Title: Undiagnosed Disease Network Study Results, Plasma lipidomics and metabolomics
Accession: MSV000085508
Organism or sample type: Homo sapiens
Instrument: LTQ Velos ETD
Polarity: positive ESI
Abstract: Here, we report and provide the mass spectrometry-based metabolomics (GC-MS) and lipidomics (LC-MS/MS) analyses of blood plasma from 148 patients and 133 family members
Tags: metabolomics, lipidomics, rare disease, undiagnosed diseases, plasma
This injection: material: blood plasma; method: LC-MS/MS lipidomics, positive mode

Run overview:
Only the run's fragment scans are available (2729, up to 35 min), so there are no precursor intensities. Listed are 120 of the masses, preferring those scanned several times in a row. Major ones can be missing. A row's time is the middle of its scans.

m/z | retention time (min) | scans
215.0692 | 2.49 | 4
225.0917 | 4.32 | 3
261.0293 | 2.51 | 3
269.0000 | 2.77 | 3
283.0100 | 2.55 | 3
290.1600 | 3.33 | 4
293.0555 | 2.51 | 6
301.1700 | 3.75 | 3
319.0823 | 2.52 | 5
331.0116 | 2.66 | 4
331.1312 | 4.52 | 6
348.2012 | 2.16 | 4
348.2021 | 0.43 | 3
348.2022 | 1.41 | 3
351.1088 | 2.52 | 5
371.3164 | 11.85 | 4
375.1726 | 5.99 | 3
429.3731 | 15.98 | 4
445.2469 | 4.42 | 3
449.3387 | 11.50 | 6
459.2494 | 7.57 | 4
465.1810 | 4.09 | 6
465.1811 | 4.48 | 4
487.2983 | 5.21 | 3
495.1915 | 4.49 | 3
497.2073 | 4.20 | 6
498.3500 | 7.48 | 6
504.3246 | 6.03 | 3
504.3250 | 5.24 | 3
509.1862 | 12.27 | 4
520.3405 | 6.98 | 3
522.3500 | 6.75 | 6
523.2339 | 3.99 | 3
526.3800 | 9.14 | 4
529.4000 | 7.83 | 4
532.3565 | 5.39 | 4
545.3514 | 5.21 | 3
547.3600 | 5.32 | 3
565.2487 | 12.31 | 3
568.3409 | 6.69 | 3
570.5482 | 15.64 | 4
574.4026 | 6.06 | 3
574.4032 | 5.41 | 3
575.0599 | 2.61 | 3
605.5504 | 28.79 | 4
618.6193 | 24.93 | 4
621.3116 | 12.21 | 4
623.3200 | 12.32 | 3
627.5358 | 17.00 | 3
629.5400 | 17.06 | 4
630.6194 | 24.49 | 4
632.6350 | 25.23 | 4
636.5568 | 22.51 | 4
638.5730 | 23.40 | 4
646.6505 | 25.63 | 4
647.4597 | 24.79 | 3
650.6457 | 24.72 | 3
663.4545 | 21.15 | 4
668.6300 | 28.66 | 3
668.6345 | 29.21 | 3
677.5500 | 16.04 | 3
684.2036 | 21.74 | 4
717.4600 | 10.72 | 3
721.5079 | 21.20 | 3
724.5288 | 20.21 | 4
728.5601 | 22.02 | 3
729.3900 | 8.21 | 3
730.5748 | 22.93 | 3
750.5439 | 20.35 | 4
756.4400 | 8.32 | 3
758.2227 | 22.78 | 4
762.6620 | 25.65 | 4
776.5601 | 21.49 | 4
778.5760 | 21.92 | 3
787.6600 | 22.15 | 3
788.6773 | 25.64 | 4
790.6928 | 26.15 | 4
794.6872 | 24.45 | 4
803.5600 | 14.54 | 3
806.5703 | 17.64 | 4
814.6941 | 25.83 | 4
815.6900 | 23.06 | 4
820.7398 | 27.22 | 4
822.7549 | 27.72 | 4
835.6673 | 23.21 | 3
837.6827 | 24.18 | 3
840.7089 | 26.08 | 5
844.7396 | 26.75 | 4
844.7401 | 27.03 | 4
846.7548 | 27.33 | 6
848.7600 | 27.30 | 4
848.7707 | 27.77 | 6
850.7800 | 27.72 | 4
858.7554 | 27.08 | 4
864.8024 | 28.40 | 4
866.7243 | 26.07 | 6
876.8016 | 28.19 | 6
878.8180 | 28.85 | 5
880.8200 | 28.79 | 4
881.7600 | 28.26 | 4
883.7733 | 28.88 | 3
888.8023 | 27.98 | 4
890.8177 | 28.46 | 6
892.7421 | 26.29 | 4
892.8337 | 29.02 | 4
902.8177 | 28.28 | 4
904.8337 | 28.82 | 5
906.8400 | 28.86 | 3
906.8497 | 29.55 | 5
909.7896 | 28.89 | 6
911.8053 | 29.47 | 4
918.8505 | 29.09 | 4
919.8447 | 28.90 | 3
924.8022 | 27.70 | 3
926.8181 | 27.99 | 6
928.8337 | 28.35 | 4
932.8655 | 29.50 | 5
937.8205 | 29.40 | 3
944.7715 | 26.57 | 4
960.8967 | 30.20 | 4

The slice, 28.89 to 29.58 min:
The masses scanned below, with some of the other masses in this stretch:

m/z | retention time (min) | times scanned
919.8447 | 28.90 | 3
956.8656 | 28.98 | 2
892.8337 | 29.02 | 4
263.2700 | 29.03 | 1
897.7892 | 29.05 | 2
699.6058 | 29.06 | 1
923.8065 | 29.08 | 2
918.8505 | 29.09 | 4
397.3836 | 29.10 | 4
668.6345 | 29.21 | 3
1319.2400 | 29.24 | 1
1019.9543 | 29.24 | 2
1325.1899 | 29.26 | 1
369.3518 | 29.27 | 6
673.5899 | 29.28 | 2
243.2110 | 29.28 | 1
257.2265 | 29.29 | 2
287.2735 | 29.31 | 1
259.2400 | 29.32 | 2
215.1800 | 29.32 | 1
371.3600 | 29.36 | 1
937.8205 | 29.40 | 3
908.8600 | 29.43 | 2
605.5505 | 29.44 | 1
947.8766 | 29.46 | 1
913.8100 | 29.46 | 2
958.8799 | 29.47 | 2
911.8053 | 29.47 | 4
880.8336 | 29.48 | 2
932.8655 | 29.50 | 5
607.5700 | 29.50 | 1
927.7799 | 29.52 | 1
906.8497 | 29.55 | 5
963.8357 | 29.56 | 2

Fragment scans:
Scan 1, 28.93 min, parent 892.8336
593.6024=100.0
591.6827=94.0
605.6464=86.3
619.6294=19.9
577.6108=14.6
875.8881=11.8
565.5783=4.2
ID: Ion formula probably C56H110NO6+. Likely class: Glycerolipids.
Fragment ions:
  591.6827: C42H87+

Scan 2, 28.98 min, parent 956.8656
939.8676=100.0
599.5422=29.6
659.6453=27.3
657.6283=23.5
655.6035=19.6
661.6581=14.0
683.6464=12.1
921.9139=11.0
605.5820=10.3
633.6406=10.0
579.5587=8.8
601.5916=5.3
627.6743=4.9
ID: Ion formula probably C61H114NO6+. Likely class: Glycerolipids.
Fragment ions:
  599.5422: C40H71O3+
  601.5916: C41H77O2+
  655.6035: C44H79O3+
  939.8676: C61H113NO5+•

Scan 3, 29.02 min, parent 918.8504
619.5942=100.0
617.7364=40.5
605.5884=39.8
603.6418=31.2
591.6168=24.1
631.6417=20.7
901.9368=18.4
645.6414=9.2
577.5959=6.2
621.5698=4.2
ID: Ion formula probably C58H112NO6+.
Fragment ions:
  577.5959: C39H77O2+
  605.5884: C40H77O3+
  631.6417: C43H83O2+

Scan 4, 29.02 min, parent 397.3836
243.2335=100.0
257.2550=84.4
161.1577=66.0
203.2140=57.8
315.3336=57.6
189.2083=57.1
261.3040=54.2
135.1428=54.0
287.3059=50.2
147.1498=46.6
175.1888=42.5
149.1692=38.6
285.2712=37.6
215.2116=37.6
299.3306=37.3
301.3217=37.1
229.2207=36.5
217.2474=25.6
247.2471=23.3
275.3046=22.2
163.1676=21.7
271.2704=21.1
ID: Ion formula probably C29H49+. A better scan would help confirm this. Some main peaks are unassigned, so the spectrum may be mixed.

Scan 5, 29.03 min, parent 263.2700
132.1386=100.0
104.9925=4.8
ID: Ion formula probably C14H35N2O2+.
Fragment ions:
  132.1386: C7H18NO+ loss of C7H17NO

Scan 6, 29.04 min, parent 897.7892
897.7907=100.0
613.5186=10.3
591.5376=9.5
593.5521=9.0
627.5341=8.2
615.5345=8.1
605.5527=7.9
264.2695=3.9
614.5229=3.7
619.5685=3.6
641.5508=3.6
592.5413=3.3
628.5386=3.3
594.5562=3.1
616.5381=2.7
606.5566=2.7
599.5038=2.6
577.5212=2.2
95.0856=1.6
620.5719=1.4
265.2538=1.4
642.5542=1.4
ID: Likely formula C56H106O6 ([M+Na]+, ion C56H106NaO6+). Likely class: Glycerolipids.
Fragment ions:
  95.0856: C7H11+
  265.2538: C18H33O+
  577.5212: C37H69O4+
  591.5376: C38H71O4+
  599.5038: C37H68NaO4+
  613.5186: C38H70NaO4+
  619.5685: C40H75O4+
  627.5341: C39H72NaO4+
  641.5508: C40H74NaO4+
  897.7907: C56H106NaO6+ precursor

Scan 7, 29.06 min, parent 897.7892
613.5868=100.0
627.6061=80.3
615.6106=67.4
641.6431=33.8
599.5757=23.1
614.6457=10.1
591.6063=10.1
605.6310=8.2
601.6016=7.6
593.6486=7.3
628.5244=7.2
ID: Ion formula probably C56H106NaO6+. A better scan would help confirm this.
Fragment ions:
  591.6063: C40H79O2+
  615.6106: C42H79O2+
  641.6431: C41H85O4+

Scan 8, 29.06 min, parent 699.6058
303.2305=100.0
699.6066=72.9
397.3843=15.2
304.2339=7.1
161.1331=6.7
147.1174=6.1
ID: Likely SE 29:1/18:2, CCCCCC=CCC=CCCCCCCCC(=O)OC1CCC2(C)C(=CCC3C2CCC2(C)C(C(C)CCC(CC)C(C)C)CCC32)C1 or a close isomer (C47H80O2, [M+Na]+). Likely class: Steroids and steroid derivatives.
Fragment ions:
  147.1174: C11H15+
  161.1331: C12H17+
  303.2305: C18H32NaO2+
  397.3843: C29H49+
  699.6066: C47H80NaO2+ precursor

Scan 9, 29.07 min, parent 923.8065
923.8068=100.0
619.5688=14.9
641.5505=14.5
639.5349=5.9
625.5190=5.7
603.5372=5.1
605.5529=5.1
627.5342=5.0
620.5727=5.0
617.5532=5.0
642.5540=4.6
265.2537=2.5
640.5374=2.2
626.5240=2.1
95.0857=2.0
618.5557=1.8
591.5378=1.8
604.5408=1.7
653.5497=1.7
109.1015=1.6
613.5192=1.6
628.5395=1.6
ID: Ion formula probably C58H108NaO6+.
Fragment ions:
  95.0857: C7H11+
  109.1015: C8H13+
  265.2537: C18H33O+
  591.5378: C38H71O4+
  603.5372: C39H71O4+
  605.5529: C39H73O4+
  617.5532: C40H73O4+
  619.5688: C40H75O4+
  625.5190: C39H70NaO4+
  639.5349: C40H72NaO4+
  653.5497: C41H74NaO4+
  923.8068: C58H108NaO6+ precursor

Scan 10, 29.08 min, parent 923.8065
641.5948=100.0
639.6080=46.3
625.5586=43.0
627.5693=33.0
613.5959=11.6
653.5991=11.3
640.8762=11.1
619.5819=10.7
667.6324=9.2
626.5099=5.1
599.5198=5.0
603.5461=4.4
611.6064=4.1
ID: Ion formula probably C58H108NaO6+. This ion alone may not settle the call.
Fragment ions:
  603.5461: C41H72NaO+
  613.5959: C42H77O2+
  619.5819: C42H76NaO+
  625.5586: C42H73O3+

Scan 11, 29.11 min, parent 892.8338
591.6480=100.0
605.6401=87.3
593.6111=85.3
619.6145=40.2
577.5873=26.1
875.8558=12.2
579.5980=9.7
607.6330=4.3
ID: Appears at about the same time as scan 6, and the two masses fit one molecule, C56H106O6, as [M+Na]+ there and [M+NH4]+ here. The ion is then C56H110NO6+.
Fragment ions:
  591.6480: C41H83O+

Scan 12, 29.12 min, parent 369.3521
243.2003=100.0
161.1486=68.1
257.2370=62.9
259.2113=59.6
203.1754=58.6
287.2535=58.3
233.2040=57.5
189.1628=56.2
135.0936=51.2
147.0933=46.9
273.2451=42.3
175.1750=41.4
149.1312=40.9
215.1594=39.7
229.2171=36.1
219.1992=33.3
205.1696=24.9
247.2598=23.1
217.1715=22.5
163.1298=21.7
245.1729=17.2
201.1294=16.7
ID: Ion formula probably C27H45+. A better scan would help confirm this. Some main peaks are unassigned, so the spectrum may be mixed.

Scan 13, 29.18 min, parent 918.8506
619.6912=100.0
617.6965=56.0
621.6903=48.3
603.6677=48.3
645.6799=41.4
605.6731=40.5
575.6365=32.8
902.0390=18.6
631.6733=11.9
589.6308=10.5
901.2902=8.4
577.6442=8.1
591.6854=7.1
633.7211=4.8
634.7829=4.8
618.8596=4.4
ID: Ion formula probably C58H112NO6+. Likely class: Glycerolipids.
Fragment ions:
  589.6308: C41H81O+
  617.6965: C44H89+
  621.6903: C43H89O+
  631.6733: C44H87O+

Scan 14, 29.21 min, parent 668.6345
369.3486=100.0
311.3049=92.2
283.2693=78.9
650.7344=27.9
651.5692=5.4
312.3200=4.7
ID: Ion formula probably C45H82NO2+. Some main peaks are unassigned, so the spectrum may be mixed.

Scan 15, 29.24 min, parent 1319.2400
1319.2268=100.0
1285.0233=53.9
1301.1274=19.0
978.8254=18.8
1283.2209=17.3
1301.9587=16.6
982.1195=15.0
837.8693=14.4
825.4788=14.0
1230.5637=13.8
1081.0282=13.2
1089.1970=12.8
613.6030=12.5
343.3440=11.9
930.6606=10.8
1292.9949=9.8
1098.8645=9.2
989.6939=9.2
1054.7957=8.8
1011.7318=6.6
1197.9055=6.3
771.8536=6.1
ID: Ion formula probably C90H160NO4+. This ion alone may not settle the call.

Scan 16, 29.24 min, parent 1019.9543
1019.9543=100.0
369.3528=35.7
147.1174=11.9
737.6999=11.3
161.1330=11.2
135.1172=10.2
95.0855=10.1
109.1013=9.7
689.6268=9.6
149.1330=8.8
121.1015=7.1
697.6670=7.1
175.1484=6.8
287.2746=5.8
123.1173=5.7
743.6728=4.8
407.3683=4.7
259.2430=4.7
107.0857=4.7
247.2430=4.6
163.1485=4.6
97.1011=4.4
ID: Likely formula C72H122O2 ([M+H]+, ion C72H123O2+). A better scan would help confirm this.
Fragment ions:
  95.0855: C7H11+
  97.1011: C7H13+
  107.0857: C8H11+
  109.1013: C8H13+
  121.1015: C9H13+
  123.1173: C9H15+
  135.1172: C10H15+
  147.1174: C11H15+
  149.1330: C11H17+
  161.1330: C12H17+
  163.1485: C12H19+
  175.1484: C13H19+
  247.2430: C18H31+
  259.2430: C19H31+
  287.2746: C21H35+
  369.3528: C27H45+
  407.3683: C30H47+
  689.6268: C48H81O2+
  697.6670: C51H85+
  737.6999: C54H89+
  743.6728: C52H87O2+
  1019.9543: C72H123O2+ precursor
Chance of each structure for C72H122O2 [M+H]+:
  CC(C)CCCC(C)C1CCC2C3CC=C4CC(CCCCCCCCC=CCCCCCCCC(=O)OC5CCC6(C)C(=CCC7C6CCC6(C)C(C(C)CCCC(C)C)CCC76)C5)CCC4(C)C3CCC12C 0.25
  something else 0.75

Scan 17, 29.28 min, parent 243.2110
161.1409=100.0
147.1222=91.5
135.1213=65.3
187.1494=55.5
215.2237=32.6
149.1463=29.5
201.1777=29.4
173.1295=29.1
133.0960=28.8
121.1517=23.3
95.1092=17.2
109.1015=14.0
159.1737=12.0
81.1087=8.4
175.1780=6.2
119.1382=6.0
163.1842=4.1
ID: Composition C18H27+; not identified further. A better scan would help confirm this. Some main peaks are unassigned, so the spectrum may be mixed.

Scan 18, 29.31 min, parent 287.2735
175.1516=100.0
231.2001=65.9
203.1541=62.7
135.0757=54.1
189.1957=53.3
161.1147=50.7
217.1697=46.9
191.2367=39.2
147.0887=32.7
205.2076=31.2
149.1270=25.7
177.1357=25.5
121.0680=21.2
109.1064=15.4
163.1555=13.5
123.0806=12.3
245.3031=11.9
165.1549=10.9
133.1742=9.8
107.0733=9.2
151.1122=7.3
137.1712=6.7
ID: Composition C21H35+; not identified further. A better scan would help confirm this. Some main peaks are unassigned, so the spectrum may be mixed.

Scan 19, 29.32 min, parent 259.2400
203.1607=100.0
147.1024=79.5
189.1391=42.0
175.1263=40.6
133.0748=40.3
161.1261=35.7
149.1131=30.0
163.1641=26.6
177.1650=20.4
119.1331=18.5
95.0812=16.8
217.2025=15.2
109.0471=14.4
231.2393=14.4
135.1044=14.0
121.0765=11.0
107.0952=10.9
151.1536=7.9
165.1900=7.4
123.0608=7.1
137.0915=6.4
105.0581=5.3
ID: Unassigned.

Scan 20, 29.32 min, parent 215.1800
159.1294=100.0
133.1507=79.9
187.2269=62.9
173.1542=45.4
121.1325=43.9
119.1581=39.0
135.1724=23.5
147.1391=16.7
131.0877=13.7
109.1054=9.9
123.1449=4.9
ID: No annotation.

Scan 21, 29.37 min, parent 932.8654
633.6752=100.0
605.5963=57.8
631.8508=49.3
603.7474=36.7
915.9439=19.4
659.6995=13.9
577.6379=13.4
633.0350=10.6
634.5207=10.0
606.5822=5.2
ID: Ion formula probably C59H114NO6+.

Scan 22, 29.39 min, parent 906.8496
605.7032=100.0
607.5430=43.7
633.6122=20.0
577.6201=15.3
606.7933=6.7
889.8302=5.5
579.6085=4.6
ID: Ion formula probably C57H112NO6+. A better scan would help confirm this.

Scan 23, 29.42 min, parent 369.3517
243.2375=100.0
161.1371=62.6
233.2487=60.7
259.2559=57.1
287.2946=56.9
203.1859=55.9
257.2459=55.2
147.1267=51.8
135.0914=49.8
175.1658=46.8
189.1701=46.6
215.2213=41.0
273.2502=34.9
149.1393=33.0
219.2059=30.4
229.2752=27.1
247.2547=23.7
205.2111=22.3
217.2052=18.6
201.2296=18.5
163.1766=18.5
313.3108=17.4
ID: Ion formula probably C27H45+. A better scan would help confirm this. Some main peaks are unassigned, so the spectrum may be mixed.

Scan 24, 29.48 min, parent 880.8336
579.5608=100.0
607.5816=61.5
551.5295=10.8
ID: Composition C55H110NO6+; not identified further. Likely class: Glycerolipids.

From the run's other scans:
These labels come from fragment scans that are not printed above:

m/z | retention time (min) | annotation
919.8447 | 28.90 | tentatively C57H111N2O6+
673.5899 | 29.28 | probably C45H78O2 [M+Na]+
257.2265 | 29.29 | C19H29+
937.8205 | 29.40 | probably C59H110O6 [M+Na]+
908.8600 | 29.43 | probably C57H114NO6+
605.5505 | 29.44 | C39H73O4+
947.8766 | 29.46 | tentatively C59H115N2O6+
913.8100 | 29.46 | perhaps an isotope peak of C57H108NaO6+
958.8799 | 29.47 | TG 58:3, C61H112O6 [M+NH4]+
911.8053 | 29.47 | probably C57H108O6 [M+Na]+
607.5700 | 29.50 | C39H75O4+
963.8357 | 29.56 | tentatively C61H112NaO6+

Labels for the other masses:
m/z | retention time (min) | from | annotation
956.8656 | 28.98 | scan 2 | tentatively C61H114NO6+
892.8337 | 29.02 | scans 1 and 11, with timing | probably [M+NH4]+ of the molecule that gives 897.7892 (C56H106O6)
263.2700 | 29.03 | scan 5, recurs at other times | tentatively C14H35N2O2+ (perhaps background, or a peak's tail)
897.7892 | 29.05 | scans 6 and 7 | probably C56H106O6 [M+Na]+
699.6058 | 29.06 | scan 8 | likely SE 29:1/18:2 or an isomer, C47H80O2 [M+Na]+
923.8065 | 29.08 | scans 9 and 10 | tentatively C58H108NaO6+
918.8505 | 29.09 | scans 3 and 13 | tentatively C58H112NO6+
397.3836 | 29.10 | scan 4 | tentatively C29H49+ (the spectrum may be mixed)
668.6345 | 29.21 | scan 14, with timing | probably [M+NH4]+ of the molecule that gives 673.5899 (C45H78O2)
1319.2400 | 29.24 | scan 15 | tentatively C90H160NO4+
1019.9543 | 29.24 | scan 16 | probably C72H122O2 [M+H]+
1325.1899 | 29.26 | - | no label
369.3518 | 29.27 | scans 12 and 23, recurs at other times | tentatively C27H45+ (the spectrum may be mixed) (perhaps background, or a peak's tail)
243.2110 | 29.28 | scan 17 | probably C18H27+ (the spectrum may be mixed)
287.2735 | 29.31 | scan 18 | probably C21H35+ (the spectrum may be mixed)
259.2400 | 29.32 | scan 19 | no label
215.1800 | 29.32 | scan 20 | no label
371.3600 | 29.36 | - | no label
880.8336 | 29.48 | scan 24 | C55H110NO6+
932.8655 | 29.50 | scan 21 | tentatively C59H114NO6+
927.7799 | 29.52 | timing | probably [M+K]+ of the molecule that gives 911.8053 (C57H108O6)
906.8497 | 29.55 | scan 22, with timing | probably [M+NH4]+ of the molecule that gives 911.8053 (C57H108O6)

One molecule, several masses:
- At 29.05 min, 2 masses probably come from one molecule, C56H106O6: 897.7892 [M+Na]+ and 892.8337 [M+NH4]+.
- At 29.28 min, 2 masses probably come from one molecule, C45H78O2: 673.5899 [M+Na]+ and 668.6345 [M+NH4]+.
- At 29.47 min, 3 masses probably come from one molecule, C57H108O6: 911.8053 [M+Na]+, 906.8497 [M+NH4]+ and 927.7799 [M+K]+.